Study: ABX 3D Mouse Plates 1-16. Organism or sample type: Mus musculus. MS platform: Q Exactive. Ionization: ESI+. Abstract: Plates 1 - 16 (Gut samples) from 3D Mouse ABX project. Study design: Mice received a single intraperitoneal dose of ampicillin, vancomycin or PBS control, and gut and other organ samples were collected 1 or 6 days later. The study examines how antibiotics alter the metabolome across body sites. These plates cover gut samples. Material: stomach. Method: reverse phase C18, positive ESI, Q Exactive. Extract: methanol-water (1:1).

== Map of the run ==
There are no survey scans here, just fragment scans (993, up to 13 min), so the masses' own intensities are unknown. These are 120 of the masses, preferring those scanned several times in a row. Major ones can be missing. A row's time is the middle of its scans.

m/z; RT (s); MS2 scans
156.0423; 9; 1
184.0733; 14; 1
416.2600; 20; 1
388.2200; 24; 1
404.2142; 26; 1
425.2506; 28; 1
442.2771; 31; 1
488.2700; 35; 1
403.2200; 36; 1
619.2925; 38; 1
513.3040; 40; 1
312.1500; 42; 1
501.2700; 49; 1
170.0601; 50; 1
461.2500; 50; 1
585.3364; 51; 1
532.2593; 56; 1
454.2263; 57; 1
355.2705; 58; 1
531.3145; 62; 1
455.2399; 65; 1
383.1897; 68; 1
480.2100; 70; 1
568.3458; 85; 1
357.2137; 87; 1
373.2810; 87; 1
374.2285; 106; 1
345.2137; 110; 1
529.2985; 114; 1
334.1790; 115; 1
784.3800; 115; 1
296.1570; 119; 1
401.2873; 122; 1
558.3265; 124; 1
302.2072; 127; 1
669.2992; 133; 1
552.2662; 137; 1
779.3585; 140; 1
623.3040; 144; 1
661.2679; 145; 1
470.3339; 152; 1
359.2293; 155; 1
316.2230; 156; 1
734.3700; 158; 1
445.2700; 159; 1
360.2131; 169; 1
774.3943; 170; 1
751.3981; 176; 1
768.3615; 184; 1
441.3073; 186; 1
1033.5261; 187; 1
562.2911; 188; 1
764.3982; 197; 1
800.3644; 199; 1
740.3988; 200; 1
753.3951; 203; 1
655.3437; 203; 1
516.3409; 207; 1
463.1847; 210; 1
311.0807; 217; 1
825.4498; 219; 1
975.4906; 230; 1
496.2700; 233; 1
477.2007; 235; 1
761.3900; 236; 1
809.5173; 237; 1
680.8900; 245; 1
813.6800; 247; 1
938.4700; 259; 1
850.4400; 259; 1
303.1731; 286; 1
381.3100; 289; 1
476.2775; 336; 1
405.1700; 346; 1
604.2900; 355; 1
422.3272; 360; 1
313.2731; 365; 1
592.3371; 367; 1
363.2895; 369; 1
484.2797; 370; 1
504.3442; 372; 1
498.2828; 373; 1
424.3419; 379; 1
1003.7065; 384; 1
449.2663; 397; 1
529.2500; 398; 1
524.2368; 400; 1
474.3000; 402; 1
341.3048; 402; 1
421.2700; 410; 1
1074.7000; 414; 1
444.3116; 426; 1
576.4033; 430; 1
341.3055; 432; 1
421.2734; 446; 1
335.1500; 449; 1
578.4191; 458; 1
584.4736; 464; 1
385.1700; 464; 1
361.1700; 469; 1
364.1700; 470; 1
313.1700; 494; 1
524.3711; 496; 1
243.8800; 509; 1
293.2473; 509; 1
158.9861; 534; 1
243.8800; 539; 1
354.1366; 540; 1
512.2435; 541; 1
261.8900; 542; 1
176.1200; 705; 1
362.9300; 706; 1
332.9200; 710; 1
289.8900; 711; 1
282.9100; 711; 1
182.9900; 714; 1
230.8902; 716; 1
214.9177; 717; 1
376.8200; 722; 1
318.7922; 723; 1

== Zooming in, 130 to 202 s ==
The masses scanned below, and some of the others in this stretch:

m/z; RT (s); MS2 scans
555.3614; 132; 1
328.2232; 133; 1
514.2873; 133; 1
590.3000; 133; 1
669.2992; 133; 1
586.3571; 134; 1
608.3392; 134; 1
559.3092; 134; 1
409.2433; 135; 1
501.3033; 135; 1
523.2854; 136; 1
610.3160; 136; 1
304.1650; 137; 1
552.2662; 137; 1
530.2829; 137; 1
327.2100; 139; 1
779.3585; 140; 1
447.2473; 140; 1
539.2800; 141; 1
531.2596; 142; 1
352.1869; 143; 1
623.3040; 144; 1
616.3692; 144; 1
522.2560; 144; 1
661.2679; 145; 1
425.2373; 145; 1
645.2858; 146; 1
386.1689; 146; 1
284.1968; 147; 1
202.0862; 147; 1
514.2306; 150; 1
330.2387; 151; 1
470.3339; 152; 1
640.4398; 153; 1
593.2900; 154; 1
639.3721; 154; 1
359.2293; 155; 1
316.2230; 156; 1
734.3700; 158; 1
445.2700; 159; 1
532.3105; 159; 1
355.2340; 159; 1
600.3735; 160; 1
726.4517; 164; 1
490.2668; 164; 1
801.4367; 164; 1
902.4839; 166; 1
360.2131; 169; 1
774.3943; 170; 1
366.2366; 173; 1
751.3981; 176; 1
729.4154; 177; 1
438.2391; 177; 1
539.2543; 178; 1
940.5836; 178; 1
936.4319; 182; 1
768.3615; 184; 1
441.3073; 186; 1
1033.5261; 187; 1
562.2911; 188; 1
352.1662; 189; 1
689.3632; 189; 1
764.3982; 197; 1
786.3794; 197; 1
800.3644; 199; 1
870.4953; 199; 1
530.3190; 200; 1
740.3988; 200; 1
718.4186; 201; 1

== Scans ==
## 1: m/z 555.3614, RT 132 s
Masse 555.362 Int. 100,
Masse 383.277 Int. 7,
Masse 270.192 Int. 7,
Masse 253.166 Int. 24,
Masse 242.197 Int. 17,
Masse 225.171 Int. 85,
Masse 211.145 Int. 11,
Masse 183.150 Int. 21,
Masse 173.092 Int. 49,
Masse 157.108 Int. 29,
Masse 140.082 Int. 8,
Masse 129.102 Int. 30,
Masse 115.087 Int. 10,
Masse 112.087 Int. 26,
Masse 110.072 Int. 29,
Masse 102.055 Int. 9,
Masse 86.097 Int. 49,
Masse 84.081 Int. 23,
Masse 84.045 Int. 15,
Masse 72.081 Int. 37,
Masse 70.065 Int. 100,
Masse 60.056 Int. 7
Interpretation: Ion C25H47N8O6+, likely [M+H]+ of C25H46N8O6; structure open.
Peak assignments:
555.362 = precursor
383.277 = C18H35N6O3+
270.192 = C12H24N5O2+
242.197 = C11H24N5O+
225.171 = C11H21N4O+
211.145 = C11H19N2O2+
183.150 = C10H19N2O+
173.092 = C7H13N2O3+
157.108 = C6H13N4O+
140.082 = C6H10N3O+
115.087 = C5H11N2O+
112.087 = C5H10N3+
110.072 = C5H8N3+
102.055 = C4H8NO2+
86.097 = C5H12N+
84.081 = C5H10N+
84.045 = C4H6NO+
72.081 = C4H10N+
70.065 = C4H8N+

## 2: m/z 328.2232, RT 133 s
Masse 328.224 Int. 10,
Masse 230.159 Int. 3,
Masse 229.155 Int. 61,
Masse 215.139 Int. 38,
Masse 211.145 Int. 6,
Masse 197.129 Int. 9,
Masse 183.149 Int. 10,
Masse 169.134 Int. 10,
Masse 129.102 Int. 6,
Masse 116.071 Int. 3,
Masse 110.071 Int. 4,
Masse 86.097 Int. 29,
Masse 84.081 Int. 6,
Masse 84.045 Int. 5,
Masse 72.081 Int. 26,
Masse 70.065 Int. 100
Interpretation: Tentatively Diprotin B, CC(C)CC(NC(=O)C1CCCN1C(=O)C(N)C(C)C)C(=O)O or a related isomer (C16H29N3O4, [M+H]+).
Possible structures for C16H29N3O4 [M+H]+ (probability):
Diprotin B, CC(C)CC(NC(=O)C1CCCN1C(=O)C(N)C(C)C)C(=O)O, p=0.30
CCC(C)C(NC(=O)C1CCCN1C(=O)C(N)C(C)C)C(=O)O, p=0.11
not listed, p=0.59
Peak assignments:
328.224 = precursor
229.155 = C11H21N2O3+ (loss of C5H9NO)
215.139 = C10H19N2O3+
211.145 = C11H19N2O2+
197.129 = C10H17N2O2+
183.149 = C10H19N2O+
169.134 = C9H17N2O+
110.071 = C5H8N3+
86.097 = C5H12N+
84.081 = C5H10N+
84.045 = C4H6NO+
72.081 = C4H10N+
70.065 = C4H8N+

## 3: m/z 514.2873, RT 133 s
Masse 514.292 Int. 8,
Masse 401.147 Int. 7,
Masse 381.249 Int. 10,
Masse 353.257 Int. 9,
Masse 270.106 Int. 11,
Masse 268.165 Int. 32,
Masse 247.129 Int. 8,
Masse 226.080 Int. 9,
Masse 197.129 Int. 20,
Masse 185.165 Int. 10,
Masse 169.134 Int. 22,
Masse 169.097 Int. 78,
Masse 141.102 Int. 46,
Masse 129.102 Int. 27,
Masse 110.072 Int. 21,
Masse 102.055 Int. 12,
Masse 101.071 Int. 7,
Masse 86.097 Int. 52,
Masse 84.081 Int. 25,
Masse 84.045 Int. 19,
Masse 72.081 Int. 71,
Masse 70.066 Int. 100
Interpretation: Ion C23H40N5O8+, likely [M+H]+ of C23H39N5O8; structure open. This scan alone may not settle the call.
Possible structures for C23H39N5O8 [M+H]+ (probability):
CCC(C)C(NC(=O)C1CCCN1C(=O)CNC(=O)C(N)C(C)C)C(=O)NC(CCC(=O)O)C(=O)O (in silico), p=0.13
not listed, p=0.87
Peak assignments:
514.292 = precursor
268.165 = C13H22N3O3+
247.129 = C10H19N2O5+
197.129 = C10H17N2O2+
185.165 = C10H21N2O+
169.134 = C9H17N2O+
169.097 = C8H13N2O2+
141.102 = C7H13N2O+
110.072 = C5H8N3+
102.055 = C4H8NO2+
101.071 = C4H9N2O+
86.097 = C5H12N+
84.081 = C5H10N+
84.045 = C4H6NO+
72.081 = C4H10N+
70.066 = C4H8N+

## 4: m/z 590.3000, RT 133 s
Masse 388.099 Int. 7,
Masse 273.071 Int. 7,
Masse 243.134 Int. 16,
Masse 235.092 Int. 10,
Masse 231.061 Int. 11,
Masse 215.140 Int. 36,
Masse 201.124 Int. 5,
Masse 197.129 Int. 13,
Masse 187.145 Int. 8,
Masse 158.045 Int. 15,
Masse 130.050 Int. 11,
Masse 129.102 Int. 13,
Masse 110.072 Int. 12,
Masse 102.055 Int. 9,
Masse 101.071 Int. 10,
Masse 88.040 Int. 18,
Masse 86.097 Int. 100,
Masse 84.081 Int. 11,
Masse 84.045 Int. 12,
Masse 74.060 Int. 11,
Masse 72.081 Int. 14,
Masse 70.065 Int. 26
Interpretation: Ion formula probably C29H44N5O6S+. This spectrum alone may not be enough to confirm it.
Peak assignments:
243.134 = C11H19N2O4+
235.092 = C8H15N2O6+
231.061 = C8H11N2O6+
215.140 = C10H19N2O3+
201.124 = C9H17N2O3+
197.129 = C10H17N2O2+
187.145 = C9H19N2O2+
158.045 = C6H8NO4+
130.050 = C5H8NO3+
110.072 = C5H8N3+
102.055 = C4H8NO2+
101.071 = C4H9N2O+
88.040 = C3H6NO2+
86.097 = C5H12N+
84.081 = C5H10N+
84.045 = C4H6NO+
74.060 = C3H8NO+
72.081 = C4H10N+
70.065 = C4H8N+

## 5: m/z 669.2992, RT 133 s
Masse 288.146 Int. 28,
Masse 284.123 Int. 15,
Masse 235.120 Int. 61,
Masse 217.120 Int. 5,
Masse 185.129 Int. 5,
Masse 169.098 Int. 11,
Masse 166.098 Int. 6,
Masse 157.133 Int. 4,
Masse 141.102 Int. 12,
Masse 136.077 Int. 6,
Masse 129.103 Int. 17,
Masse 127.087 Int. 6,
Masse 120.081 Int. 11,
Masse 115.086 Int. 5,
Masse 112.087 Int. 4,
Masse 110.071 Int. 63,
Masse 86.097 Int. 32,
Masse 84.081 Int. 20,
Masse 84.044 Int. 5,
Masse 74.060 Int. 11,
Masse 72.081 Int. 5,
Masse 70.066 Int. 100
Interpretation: Ion formula probably C31H41N8O9+.
Peak assignments:
235.120 = C11H15N4O2+
217.120 = C10H13N6+
185.129 = C9H17N2O2+
169.098 = C8H13N2O2+
166.098 = C8H12N3O+
157.133 = C8H17N2O+
141.102 = C7H13N2O+
136.077 = C8H10NO+
127.087 = C6H11N2O+
120.081 = C8H10N+
115.086 = C5H11N2O+
112.087 = C5H10N3+
110.071 = C5H8N3+
86.097 = C5H12N+
84.081 = C5H10N+
84.044 = C4H6NO+
74.060 = C3H8NO+
72.081 = C4H10N+
70.066 = C4H8N+

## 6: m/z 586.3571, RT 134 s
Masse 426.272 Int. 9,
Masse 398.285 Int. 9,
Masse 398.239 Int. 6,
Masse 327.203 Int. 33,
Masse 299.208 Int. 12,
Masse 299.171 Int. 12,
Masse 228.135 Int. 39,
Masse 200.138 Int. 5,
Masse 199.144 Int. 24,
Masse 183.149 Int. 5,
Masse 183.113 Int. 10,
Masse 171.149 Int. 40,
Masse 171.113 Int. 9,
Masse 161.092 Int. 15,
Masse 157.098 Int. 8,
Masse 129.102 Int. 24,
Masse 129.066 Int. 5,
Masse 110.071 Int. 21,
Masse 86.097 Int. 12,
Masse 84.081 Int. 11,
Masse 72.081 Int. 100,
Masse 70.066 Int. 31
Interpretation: Ion C26H48N7O8+, likely [M+H]+ of C26H47N7O8; structure open.
Peak assignments:
426.272 = C20H36N5O5+
398.239 = C18H32N5O5+
299.208 = C14H27N4O3+
228.135 = C10H18N3O3+
199.144 = C10H19N2O2+
183.149 = C10H19N2O+
183.113 = C9H15N2O2+
171.149 = C9H19N2O+
171.113 = C8H15N2O2+
161.092 = C6H13N2O3+
157.098 = C7H13N2O2+
129.066 = C5H9N2O2+
110.071 = C5H8N3+
86.097 = C5H12N+
84.081 = C5H10N+
72.081 = C4H10N+
70.066 = C4H8N+

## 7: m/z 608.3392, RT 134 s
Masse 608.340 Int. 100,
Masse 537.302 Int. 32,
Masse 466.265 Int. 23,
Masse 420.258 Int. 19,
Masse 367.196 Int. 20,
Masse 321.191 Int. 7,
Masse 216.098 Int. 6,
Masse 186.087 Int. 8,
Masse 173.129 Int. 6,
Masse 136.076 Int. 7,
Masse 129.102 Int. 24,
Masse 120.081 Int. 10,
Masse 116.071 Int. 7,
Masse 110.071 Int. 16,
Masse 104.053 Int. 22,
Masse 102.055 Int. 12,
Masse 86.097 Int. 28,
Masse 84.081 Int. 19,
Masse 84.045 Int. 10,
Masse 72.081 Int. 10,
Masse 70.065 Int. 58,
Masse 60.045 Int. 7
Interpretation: Comes out with scan 6, and the two masses fit one molecule, C26H47N7O8, as [M+H]+ there and [M+Na]+ here. So this ion is probably C26H47N7NaO8+.
Peak assignments:
608.340 = precursor
367.196 = C15H28N4NaO5+
216.098 = C8H14N3O4+
186.087 = C7H12N3O3+
136.076 = C8H10NO+
120.081 = C8H10N+
116.071 = C5H10NO2+
110.071 = C5H8N3+
102.055 = C4H8NO2+
86.097 = C5H12N+
84.081 = C5H10N+
84.045 = C4H6NO+
72.081 = C4H10N+
70.065 = C4H8N+
60.045 = C2H6NO+

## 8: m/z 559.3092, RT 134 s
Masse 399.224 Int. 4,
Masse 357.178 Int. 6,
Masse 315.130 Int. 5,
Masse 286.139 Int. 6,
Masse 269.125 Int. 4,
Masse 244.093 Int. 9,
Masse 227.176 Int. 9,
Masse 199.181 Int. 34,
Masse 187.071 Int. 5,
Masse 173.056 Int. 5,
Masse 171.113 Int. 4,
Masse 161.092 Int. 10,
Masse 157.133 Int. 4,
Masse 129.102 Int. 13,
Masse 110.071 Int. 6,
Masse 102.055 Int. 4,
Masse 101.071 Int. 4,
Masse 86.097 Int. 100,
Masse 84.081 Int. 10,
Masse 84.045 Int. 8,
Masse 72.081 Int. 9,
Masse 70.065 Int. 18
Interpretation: Ion C24H43N6O9+, likely [M+H]+ of C24H42N6O9; structure open. This scan alone may not settle the call.
Peak assignments:
399.224 = C18H31N4O6+
357.178 = C15H25N4O6+
315.130 = C12H19N4O6+
286.139 = C12H20N3O5+
244.093 = C9H14N3O5+
227.176 = C12H23N2O2+
199.181 = C11H23N2O+
187.071 = C7H11N2O4+
171.113 = C8H15N2O2+
161.092 = C6H13N2O3+
110.071 = C5H8N3+
102.055 = C4H8NO2+
101.071 = C4H9N2O+
86.097 = C5H12N+
84.081 = C5H10N+
84.045 = C4H6NO+
72.081 = C4H10N+
70.065 = C4H8N+

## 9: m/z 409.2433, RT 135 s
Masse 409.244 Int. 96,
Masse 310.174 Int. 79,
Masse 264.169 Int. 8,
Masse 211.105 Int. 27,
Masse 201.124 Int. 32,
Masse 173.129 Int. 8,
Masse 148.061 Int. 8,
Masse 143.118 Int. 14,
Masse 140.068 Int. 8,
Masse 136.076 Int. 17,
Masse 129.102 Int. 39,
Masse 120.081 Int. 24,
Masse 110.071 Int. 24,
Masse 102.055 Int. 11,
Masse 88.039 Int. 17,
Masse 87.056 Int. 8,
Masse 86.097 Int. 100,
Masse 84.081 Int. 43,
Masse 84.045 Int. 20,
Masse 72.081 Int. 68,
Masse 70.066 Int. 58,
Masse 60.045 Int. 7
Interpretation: Ion formula probably C20H33N4O5+. This spectrum alone may not be enough to confirm it.
Possible structures for C20H32N4O5 [M+H]+ (probability):
CC(C)C(NC(=O)C1CCCN1C(=O)C1CCCN1C(=O)C1CCCN1)C(=O)O (in silico), p=0.10
not listed, p=0.90
Peak assignments:
409.244 = precursor
201.124 = C9H17N2O3+
173.129 = C8H17N2O2+
148.061 = C5H10NO4+
143.118 = C7H15N2O+
136.076 = C8H10NO+
120.081 = C8H10N+
110.071 = C5H8N3+
102.055 = C4H8NO2+
88.039 = C3H6NO2+
87.056 = C3H7N2O+
86.097 = C5H12N+
84.081 = C5H10N+
84.045 = C4H6NO+
72.081 = C4H10N+
70.066 = C4H8N+
60.045 = C2H6NO+

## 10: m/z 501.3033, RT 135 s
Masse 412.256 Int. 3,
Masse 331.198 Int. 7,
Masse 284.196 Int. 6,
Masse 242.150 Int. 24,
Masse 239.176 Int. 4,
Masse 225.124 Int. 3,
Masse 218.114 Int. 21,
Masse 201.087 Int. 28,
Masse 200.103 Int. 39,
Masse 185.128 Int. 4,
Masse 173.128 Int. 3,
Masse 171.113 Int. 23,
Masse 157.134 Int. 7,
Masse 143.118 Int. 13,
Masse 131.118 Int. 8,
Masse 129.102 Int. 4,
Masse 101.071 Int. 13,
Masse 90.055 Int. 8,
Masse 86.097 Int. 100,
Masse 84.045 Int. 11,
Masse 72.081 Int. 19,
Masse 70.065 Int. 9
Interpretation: Ion C22H41N6O7+, likely [M+H]+ of C22H40N6O7; structure open. Class: Carboxylic acids and derivatives.
Peak assignments:
331.198 = C14H27N4O5+
284.196 = C14H26N3O3+
242.150 = C11H20N3O3+
239.176 = C13H23N2O2+
218.114 = C8H16N3O4+
201.087 = C8H13N2O4+
200.103 = C8H14N3O3+
171.113 = C8H15N2O2+
157.134 = C8H17N2O+
143.118 = C7H15N2O+
131.118 = C6H15N2O+
101.071 = C4H9N2O+
90.055 = C3H8NO2+
86.097 = C5H12N+
84.045 = C4H6NO+
72.081 = C4H10N+
70.065 = C4H8N+

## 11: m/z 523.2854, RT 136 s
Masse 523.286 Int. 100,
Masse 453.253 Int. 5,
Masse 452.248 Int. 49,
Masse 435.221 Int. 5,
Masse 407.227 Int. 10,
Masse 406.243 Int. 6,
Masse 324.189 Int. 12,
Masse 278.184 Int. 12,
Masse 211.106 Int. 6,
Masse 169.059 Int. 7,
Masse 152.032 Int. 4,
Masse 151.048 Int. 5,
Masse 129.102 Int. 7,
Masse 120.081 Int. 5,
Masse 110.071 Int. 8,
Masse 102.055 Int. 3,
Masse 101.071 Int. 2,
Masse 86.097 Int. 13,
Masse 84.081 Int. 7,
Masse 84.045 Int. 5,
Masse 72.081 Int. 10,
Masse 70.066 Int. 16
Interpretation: Elutes with scan 10, and the two masses fit one molecule, C22H40N6O7, as [M+H]+ there and [M+Na]+ here. So this ion is probably C22H40N6NaO7+.
Peak assignments:
523.286 = precursor
452.248 = C19H35N5NaO6+ (loss of C3H5NO)
435.221 = C19H32N4NaO6+ (loss of C3H8N2O)
406.243 = C18H33N5NaO4+
278.184 = C13H25N3NaO2+
211.106 = C8H16N2NaO3+
169.059 = C5H10N2NaO3+
152.032 = C5H7NNaO3+
151.048 = C5H8N2NaO2+
120.081 = C8H10N+
110.071 = C5H8N3+
102.055 = C4H8NO2+
101.071 = C4H9N2O+
86.097 = C5H12N+
84.081 = C5H10N+
84.045 = C4H6NO+
72.081 = C4H10N+
70.066 = C4H8N+

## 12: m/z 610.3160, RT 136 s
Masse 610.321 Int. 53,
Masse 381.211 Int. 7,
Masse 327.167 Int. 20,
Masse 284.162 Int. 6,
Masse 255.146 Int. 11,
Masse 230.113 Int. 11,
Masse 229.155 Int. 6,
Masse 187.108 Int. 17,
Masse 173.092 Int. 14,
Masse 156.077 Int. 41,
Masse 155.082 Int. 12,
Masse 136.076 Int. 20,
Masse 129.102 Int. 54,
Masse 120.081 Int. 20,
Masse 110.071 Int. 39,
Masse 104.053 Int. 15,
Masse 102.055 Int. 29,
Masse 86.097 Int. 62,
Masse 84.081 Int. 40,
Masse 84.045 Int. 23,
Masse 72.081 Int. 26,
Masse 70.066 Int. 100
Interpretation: Fragments with one fitting formula: 173.092 C7H13N2O3+, 156.077 C6H10N3O2+, 155.082 C7H11N2O2+, 136.076 C8H10NO+, 120.081 C8H10N+, 110.071 C5H8N3+, 102.055 C4H8NO2+, 86.097 C5H12N+, 84.081 C5H10N+, 84.045 C4H6NO+, 72.081 C4H10N+, 70.066 C4H8N+.

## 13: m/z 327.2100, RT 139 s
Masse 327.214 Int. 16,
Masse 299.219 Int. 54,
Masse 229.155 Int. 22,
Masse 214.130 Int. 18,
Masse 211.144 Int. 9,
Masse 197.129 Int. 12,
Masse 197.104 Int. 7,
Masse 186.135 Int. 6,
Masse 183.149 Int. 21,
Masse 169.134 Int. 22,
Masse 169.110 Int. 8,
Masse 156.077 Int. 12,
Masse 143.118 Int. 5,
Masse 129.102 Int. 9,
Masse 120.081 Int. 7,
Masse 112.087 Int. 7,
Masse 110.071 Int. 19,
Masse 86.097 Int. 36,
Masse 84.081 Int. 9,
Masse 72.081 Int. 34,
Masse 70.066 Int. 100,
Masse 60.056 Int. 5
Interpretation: Fragments with one fitting formula: 169.134 C9H17N2O+, 143.118 C7H15N2O+, 120.081 C8H10N+, 112.087 C5H10N3+, 110.071 C5H8N3+, 86.097 C5H12N+, 84.081 C5H10N+, 72.081 C4H10N+, 70.066 C4H8N+.

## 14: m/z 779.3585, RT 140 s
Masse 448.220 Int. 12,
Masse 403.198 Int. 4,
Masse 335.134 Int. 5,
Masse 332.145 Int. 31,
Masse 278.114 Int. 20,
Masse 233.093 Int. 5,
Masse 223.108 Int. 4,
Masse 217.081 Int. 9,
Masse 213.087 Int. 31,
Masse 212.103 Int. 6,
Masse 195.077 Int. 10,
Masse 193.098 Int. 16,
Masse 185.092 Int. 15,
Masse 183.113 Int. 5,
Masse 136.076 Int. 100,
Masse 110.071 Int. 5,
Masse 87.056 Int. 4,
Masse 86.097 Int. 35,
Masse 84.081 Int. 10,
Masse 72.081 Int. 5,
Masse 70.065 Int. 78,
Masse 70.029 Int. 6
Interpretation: Ion C34H51N8O13+, likely [M+H]+ of C34H50N8O13; structure open.
Peak assignments:
332.145 = C13H22N3O7+
233.093 = C12H13N2O3+
213.087 = C9H13N2O4+
212.103 = C9H14N3O3+
195.077 = C9H11N2O3+
193.098 = C10H13N2O2+
185.092 = C8H13N2O3+
183.113 = C9H15N2O2+
136.076 = C8H10NO+
110.071 = C5H8N3+
87.056 = C3H7N2O+
86.097 = C5H12N+
84.081 = C5H10N+
72.081 = C4H10N+
70.065 = C4H8N+
70.029 = C3H4NO+

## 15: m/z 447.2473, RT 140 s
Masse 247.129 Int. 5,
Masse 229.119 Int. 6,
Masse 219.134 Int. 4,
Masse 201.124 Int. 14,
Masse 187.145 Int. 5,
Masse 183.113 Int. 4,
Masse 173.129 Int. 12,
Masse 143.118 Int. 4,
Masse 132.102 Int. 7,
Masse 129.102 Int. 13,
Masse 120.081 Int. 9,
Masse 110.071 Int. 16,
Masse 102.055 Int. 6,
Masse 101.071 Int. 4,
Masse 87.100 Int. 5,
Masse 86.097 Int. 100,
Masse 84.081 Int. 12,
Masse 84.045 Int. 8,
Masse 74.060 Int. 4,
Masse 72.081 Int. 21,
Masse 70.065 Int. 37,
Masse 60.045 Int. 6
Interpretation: Ion C19H35N4O8+, likely [M+H]+ of C19H34N4O8; structure open.
Peak assignments:
247.129 = C10H19N2O5+
229.119 = C10H17N2O4+
201.124 = C9H17N2O3+
187.145 = C9H19N2O2+
173.129 = C8H17N2O2+
143.118 = C7H15N2O+
132.102 = C6H14NO2+
120.081 = C8H10N+
110.071 = C5H8N3+
102.055 = C4H8NO2+
86.097 = C5H12N+
84.081 = C5H10N+
84.045 = C4H6NO+
74.060 = C3H8NO+
72.081 = C4H10N+
70.065 = C4H8N+
60.045 = C2H6NO+

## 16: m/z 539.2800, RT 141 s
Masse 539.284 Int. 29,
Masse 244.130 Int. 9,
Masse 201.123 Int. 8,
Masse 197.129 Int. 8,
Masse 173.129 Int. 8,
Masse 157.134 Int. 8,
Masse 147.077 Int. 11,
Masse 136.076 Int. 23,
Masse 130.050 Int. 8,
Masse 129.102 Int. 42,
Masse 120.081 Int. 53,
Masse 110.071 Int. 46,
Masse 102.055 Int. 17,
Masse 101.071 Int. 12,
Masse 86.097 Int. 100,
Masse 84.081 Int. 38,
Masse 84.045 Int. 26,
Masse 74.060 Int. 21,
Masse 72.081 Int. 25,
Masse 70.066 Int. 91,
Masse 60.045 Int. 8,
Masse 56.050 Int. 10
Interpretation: Ion formula probably C24H39N6O8+. This ion alone may not settle the call.
Peak assignments:
539.284 = precursor
244.130 = C10H18N3O4+
201.123 = C9H17N2O3+
197.129 = C10H17N2O2+
173.129 = C8H17N2O2+
157.134 = C8H17N2O+
147.077 = C5H11N2O3+
136.076 = C8H10NO+
130.050 = C5H8NO3+
120.081 = C8H10N+
110.071 = C5H8N3+
102.055 = C4H8NO2+
101.071 = C4H9N2O+
86.097 = C5H12N+
84.081 = C5H10N+
84.045 = C4H6NO+
74.060 = C3H8NO+
72.081 = C4H10N+
70.066 = C4H8N+
60.045 = C2H6NO+
56.050 = C3H6N+

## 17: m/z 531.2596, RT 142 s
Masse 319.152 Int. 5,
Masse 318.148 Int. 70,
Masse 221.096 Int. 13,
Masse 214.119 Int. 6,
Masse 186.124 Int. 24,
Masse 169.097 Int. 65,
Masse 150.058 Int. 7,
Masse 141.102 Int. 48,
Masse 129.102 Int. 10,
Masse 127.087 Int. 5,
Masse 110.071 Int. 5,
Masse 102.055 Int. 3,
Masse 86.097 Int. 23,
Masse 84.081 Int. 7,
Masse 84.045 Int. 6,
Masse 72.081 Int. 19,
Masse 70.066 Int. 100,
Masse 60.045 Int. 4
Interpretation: Ion formula probably C22H39N6O7S+.
Possible structures for C22H38N6O7S [M+H]+ (probability):
CSCCC(NC(=O)C(C)NC(=O)C1CCCN1C(=O)C(NC(=O)C(N)CC(N)=O)C(C)C)C(=O)O (in silico), p=0.17
not listed, p=0.83
Peak assignments:
214.119 = C9H16N3O3+
186.124 = C8H16N3O2+
169.097 = C8H13N2O2+
150.058 = C5H12NO2S+
141.102 = C7H13N2O+
127.087 = C6H11N2O+
110.071 = C5H8N3+
86.097 = C5H12N+
84.081 = C5H10N+
84.045 = C4H6NO+
72.081 = C4H10N+
70.066 = C4H8N+
60.045 = C2H6NO+

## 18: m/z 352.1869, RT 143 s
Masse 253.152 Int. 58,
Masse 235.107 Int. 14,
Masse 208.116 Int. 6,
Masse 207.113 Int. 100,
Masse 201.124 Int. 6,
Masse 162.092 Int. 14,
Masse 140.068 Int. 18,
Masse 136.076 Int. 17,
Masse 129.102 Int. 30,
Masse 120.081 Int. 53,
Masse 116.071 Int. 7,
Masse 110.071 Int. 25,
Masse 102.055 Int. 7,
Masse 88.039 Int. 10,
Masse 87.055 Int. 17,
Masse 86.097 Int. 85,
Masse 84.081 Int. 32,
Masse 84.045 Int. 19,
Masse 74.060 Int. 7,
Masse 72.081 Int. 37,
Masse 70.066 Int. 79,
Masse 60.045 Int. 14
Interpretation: Ion C17H26N3O5+, likely [M+H]+ of C17H25N3O5; structure open.
Peak assignments:
235.107 = C12H15N2O3+
207.113 = C11H15N2O2+
201.124 = C9H17N2O3+
162.092 = C10H12NO+
136.076 = C8H10NO+
120.081 = C8H10N+
116.071 = C5H10NO2+
110.071 = C5H8N3+
102.055 = C4H8NO2+
88.039 = C3H6NO2+
87.055 = C3H7N2O+
86.097 = C5H12N+
84.081 = C5H10N+
84.045 = C4H6NO+
74.060 = C3H8NO+
72.081 = C4H10N+
70.066 = C4H8N+
60.045 = C2H6NO+

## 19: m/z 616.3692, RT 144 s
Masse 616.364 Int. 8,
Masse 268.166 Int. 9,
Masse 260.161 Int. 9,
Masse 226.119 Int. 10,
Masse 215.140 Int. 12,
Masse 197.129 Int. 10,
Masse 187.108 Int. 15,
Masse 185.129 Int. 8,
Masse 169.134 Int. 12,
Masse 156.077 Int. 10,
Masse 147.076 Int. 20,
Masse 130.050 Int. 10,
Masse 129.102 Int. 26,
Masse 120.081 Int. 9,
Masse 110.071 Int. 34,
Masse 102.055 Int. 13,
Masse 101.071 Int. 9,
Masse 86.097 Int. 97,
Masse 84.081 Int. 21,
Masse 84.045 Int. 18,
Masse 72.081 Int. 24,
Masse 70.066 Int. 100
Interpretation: Ion C27H50N7O9+, likely [M+H]+ of C27H49N7O9; structure open.
Peak assignments:
616.364 = precursor
268.166 = C13H22N3O3+
226.119 = C10H16N3O3+
215.140 = C10H19N2O3+
197.129 = C10H17N2O2+
187.108 = C8H15N2O3+
185.129 = C9H17N2O2+
169.134 = C9H17N2O+
156.077 = C6H10N3O2+
147.076 = C5H11N2O3+
130.050 = C5H8NO3+
120.081 = C8H10N+
110.071 = C5H8N3+
102.055 = C4H8NO2+
101.071 = C4H9N2O+
86.097 = C5H12N+
84.081 = C5H10N+
84.045 = C4H6NO+
72.081 = C4H10N+
70.066 = C4H8N+

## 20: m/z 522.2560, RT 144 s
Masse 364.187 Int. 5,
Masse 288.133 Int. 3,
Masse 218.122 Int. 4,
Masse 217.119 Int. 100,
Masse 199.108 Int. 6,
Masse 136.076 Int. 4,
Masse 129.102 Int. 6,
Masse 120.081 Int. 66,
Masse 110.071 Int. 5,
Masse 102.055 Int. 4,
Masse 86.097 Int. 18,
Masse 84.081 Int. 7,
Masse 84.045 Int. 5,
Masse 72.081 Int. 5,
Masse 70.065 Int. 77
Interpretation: Ion C24H36N5O8+, likely [M+H]+ of C24H35N5O8; structure open. Class: Polypeptides.
Peak assignments:
364.187 = C18H26N3O5+
217.119 = C9H17N2O4+
199.108 = C9H15N2O3+
136.076 = C8H10NO+
120.081 = C8H10N+
110.071 = C5H8N3+
86.097 = C5H12N+
84.081 = C5H10N+
84.045 = C4H6NO+
72.081 = C4H10N+
70.065 = C4H8N+

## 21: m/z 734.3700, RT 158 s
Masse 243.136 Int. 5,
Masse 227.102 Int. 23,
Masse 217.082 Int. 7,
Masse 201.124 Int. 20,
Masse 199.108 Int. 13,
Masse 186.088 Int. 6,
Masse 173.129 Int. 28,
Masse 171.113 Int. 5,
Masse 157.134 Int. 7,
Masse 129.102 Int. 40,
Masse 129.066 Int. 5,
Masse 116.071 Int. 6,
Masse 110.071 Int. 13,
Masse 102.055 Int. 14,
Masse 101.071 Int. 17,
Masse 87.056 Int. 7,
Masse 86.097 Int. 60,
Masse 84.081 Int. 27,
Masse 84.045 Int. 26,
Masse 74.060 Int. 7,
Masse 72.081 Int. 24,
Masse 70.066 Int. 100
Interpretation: Ion C34H52N7O11+, likely [M+H]+ of C34H51N7O11; structure open.
Peak assignments:
243.136 = C12H15N6+
217.082 = C8H13N2O5+
201.124 = C9H17N2O3+
199.108 = C9H15N2O3+
186.088 = C7H12N3O3+
173.129 = C8H17N2O2+
171.113 = C8H15N2O2+
157.134 = C8H17N2O+
129.066 = C5H9N2O2+
116.071 = C5H10NO2+
110.071 = C5H8N3+
102.055 = C4H8NO2+
101.071 = C4H9N2O+
87.056 = C3H7N2O+
86.097 = C5H12N+
84.081 = C5H10N+
84.045 = C4H6NO+
74.060 = C3H8NO+
72.081 = C4H10N+
70.066 = C4H8N+

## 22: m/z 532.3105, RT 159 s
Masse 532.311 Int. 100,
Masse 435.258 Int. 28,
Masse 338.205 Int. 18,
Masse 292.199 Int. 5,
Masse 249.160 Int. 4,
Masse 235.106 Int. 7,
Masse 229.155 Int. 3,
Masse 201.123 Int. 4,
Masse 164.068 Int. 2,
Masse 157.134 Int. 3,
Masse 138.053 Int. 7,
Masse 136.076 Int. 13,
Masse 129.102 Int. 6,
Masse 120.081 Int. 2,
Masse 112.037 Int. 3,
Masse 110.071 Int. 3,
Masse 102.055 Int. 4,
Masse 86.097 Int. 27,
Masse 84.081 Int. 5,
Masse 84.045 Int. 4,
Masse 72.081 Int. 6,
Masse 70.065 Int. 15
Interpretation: Ion C25H43N5NaO6+, likely [M+Na]+ of C25H43N5O6; structure open. Class: Polypeptides.
Peak assignments:
532.311 = precursor
435.258 = C20H36N4NaO5+ (loss of C5H7NO)
249.160 = C14H21N2O2+
235.106 = C10H16N2NaO3+
229.155 = C11H21N2O3+
201.123 = C9H17N2O3+
164.068 = C7H11NNaO2+
157.134 = C8H17N2O+
138.053 = C5H9NNaO2+
136.076 = C8H10NO+
120.081 = C8H10N+
112.037 = C3H7NNaO2+
110.071 = C5H8N3+
102.055 = C4H8NO2+
86.097 = C5H12N+
84.081 = C5H10N+
84.045 = C4H6NO+
72.081 = C4H10N+
70.065 = C4H8N+

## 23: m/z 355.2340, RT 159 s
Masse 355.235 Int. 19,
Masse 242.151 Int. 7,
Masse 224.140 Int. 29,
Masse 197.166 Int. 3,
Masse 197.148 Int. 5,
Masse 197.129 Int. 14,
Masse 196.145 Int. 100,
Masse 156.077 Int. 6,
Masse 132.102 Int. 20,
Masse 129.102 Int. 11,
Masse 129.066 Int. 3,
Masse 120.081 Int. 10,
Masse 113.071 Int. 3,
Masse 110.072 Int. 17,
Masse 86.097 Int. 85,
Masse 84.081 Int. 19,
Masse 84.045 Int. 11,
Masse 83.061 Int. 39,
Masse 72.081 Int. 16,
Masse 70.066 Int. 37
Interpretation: Composition C17H31N4O4+; not identified further. This ion alone may not settle the call.
Peak assignments:
355.235 = precursor
242.151 = C11H20N3O3+
224.140 = C11H18N3O2+
197.129 = C10H17N2O2+
196.145 = C10H18N3O+
156.077 = C6H10N3O2+
132.102 = C6H14NO2+
120.081 = C8H10N+
110.072 = C5H8N3+
86.097 = C5H12N+
84.081 = C5H10N+
84.045 = C4H6NO+
83.061 = C4H7N2+
72.081 = C4H10N+
70.066 = C4H8N+

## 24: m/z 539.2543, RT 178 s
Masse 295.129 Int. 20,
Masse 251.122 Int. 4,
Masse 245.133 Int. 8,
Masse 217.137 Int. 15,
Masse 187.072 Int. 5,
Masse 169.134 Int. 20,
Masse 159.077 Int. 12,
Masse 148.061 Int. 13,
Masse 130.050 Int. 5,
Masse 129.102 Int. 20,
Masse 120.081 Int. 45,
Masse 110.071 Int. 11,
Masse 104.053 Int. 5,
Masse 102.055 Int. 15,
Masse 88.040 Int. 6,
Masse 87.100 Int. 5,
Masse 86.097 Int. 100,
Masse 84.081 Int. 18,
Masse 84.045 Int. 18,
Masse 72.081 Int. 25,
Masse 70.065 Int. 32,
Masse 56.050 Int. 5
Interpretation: Ion C25H39N4O7S+, likely [M+H]+ of C25H38N4O7S; structure open.
Possible structures for C25H38N4O7S [M+H]+ (probability):
CCC(C)C(N)C(=O)NC(CCSC)C(=O)NC(Cc1ccccc1)C(=O)NC(CCC(=O)O)C(=O)O (in silico), p=0.10
CSCCC(NC(=O)C(N)CC(C)C)C(=O)NC(Cc1ccccc1)C(=O)NC(CCC(=O)O)C(=O)O (in silico), p=0.07
not listed, p=0.83
Peak assignments:
295.129 = C14H19N2O5+
251.122 = C13H19N2OS+
245.133 = C19H17+
217.137 = C10H21N2OS+
187.072 = C7H11N2O4+
169.134 = C9H17N2O+
159.077 = C6H11N2O3+
148.061 = C5H10NO4+
130.050 = C5H8NO3+
120.081 = C8H10N+
110.071 = C5H8N3+
104.053 = C4H10NS+
102.055 = C4H8NO2+
88.040 = C3H6NO2+
86.097 = C5H12N+
84.081 = C5H10N+
84.045 = C4H6NO+
72.081 = C4H10N+
70.065 = C4H8N+
56.050 = C3H6N+

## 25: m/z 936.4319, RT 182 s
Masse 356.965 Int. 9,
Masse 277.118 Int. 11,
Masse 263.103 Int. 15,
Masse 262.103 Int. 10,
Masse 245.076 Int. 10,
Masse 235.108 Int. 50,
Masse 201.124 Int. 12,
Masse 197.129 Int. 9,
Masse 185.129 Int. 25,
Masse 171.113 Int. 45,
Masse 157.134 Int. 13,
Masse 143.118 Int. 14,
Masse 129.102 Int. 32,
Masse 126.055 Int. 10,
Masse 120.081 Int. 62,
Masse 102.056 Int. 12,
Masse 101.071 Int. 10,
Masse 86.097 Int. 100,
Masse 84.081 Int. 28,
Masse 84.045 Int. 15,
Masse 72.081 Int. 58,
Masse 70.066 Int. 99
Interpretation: Fragments with one fitting formula: 171.113 C8H15N2O2+, 157.134 C8H17N2O+, 143.118 C7H15N2O+, 126.055 C6H8NO2+, 120.081 C8H10N+, 102.056 C4H8NO2+, 101.071 C4H9N2O+, 86.097 C5H12N+, 84.081 C5H10N+, 84.045 C4H6NO+, 72.081 C4H10N+, 70.066 C4H8N+.

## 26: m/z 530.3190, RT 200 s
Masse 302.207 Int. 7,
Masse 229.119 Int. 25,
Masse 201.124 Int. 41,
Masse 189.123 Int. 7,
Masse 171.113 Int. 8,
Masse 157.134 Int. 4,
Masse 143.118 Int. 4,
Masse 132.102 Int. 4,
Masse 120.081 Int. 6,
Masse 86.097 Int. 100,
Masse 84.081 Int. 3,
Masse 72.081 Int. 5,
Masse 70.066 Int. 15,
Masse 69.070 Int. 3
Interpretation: Ion C24H44N5O8+, likely [M+H]+ of C24H43N5O8; structure open.
Peak assignments:
302.207 = C14H28N3O4+
229.119 = C10H17N2O4+
201.124 = C9H17N2O3+
189.123 = C8H17N2O3+
171.113 = C8H15N2O2+
132.102 = C6H14NO2+
120.081 = C8H10N+
86.097 = C5H12N+
72.081 = C4H10N+
70.066 = C4H8N+

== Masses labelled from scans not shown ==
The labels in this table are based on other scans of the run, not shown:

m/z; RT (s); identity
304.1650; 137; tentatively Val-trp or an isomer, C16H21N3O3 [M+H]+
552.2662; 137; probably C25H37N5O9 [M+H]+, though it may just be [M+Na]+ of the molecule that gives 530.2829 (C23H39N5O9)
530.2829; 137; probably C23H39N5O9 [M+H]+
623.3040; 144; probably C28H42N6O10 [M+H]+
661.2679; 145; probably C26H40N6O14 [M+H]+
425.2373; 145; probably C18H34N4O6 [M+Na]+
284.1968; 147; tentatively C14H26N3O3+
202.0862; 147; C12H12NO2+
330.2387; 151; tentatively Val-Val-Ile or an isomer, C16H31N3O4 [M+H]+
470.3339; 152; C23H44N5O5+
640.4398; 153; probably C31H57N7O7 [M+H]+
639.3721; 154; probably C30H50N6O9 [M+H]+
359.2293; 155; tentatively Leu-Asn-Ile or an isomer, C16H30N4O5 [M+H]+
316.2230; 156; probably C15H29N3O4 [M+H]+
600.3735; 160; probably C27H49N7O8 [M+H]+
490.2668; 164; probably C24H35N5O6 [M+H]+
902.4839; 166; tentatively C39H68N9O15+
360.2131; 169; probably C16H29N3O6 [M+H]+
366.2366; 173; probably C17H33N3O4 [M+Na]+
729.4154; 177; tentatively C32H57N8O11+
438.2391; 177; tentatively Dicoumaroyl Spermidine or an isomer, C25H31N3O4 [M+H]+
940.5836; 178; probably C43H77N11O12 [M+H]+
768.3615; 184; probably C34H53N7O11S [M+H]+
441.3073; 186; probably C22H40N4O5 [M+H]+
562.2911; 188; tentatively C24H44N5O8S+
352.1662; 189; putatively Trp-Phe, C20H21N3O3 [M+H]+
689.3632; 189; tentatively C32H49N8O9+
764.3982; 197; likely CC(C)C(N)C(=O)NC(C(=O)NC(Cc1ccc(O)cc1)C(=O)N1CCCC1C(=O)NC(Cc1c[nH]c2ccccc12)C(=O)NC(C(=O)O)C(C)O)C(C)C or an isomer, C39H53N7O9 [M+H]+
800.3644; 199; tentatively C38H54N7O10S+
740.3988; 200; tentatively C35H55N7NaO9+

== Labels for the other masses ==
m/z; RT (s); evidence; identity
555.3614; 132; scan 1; probably C25H46N8O6 [M+H]+
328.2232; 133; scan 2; tentatively Diprotin B or an isomer, C16H29N3O4 [M+H]+
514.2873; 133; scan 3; probably C23H39N5O8 [M+H]+
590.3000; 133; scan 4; tentatively C29H44N5O6S+
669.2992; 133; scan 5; tentatively C31H41N8O9+
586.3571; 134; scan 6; probably C26H47N7O8 [M+H]+
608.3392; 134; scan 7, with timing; probably [M+Na]+ of the molecule that gives 586.3571 (C26H47N7O8)
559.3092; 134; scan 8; probably C24H42N6O9 [M+H]+
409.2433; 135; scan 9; tentatively C20H33N4O5+
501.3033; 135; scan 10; probably C22H40N6O7 [M+H]+
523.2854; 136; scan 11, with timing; probably [M+Na]+ of the molecule that gives 501.3033 (C22H40N6O7)
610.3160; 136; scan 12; unassigned
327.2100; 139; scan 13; unassigned
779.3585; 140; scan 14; probably C34H50N8O13 [M+H]+
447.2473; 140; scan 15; probably C19H34N4O8 [M+H]+
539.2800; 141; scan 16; tentatively C24H39N6O8+
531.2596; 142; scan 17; tentatively C22H39N6O7S+
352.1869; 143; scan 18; probably C17H25N3O5 [M+H]+
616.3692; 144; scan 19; probably C27H49N7O9 [M+H]+
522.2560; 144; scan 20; probably C24H35N5O8 [M+H]+
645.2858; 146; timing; probably [M+Na]+ of the molecule that gives 623.3040 (C28H42N6O10)
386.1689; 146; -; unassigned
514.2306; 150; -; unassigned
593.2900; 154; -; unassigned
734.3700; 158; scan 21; probably C34H51N7O11 [M+H]+
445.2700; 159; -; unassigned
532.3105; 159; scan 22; probably C25H43N5O6 [M+Na]+
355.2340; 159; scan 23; probably C17H31N4O4+
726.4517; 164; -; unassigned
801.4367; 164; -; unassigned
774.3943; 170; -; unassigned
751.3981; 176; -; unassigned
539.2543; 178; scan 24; probably C25H38N4O7S [M+H]+
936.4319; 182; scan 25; unassigned
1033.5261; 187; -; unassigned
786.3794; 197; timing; probably [M+Na]+ of the molecule that gives 764.3982 (C39H53N7O9)
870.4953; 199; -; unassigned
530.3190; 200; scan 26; probably C24H43N5O8 [M+H]+
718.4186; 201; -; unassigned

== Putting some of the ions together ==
- At 134 s, 2 masses probably come from one molecule, C26H47N7O8: 586.3571 [M+H]+ and 608.3392 [M+Na]+.
- At 135 s, 2 masses probably come from one molecule, C22H40N6O7: 501.3033 [M+H]+ and 523.2854 [M+Na]+.
- At 144 s, 2 masses probably come from one molecule, C28H42N6O10: 623.3040 [M+H]+ and 645.2858 [M+Na]+.
- At 197 s, 2 masses probably come from one molecule, likely CC(C)C(N)C(=O)NC(C(=O)NC(Cc1ccc(O)cc1)C(=O)N1CCCC1C(=O)NC(Cc1c[nH]c2ccccc12)C(=O)NC(C(=O)O)C(C)O)C(C)C or an isomer (C39H53N7O9): 764.3982 [M+H]+ and 786.3794 [M+Na]+.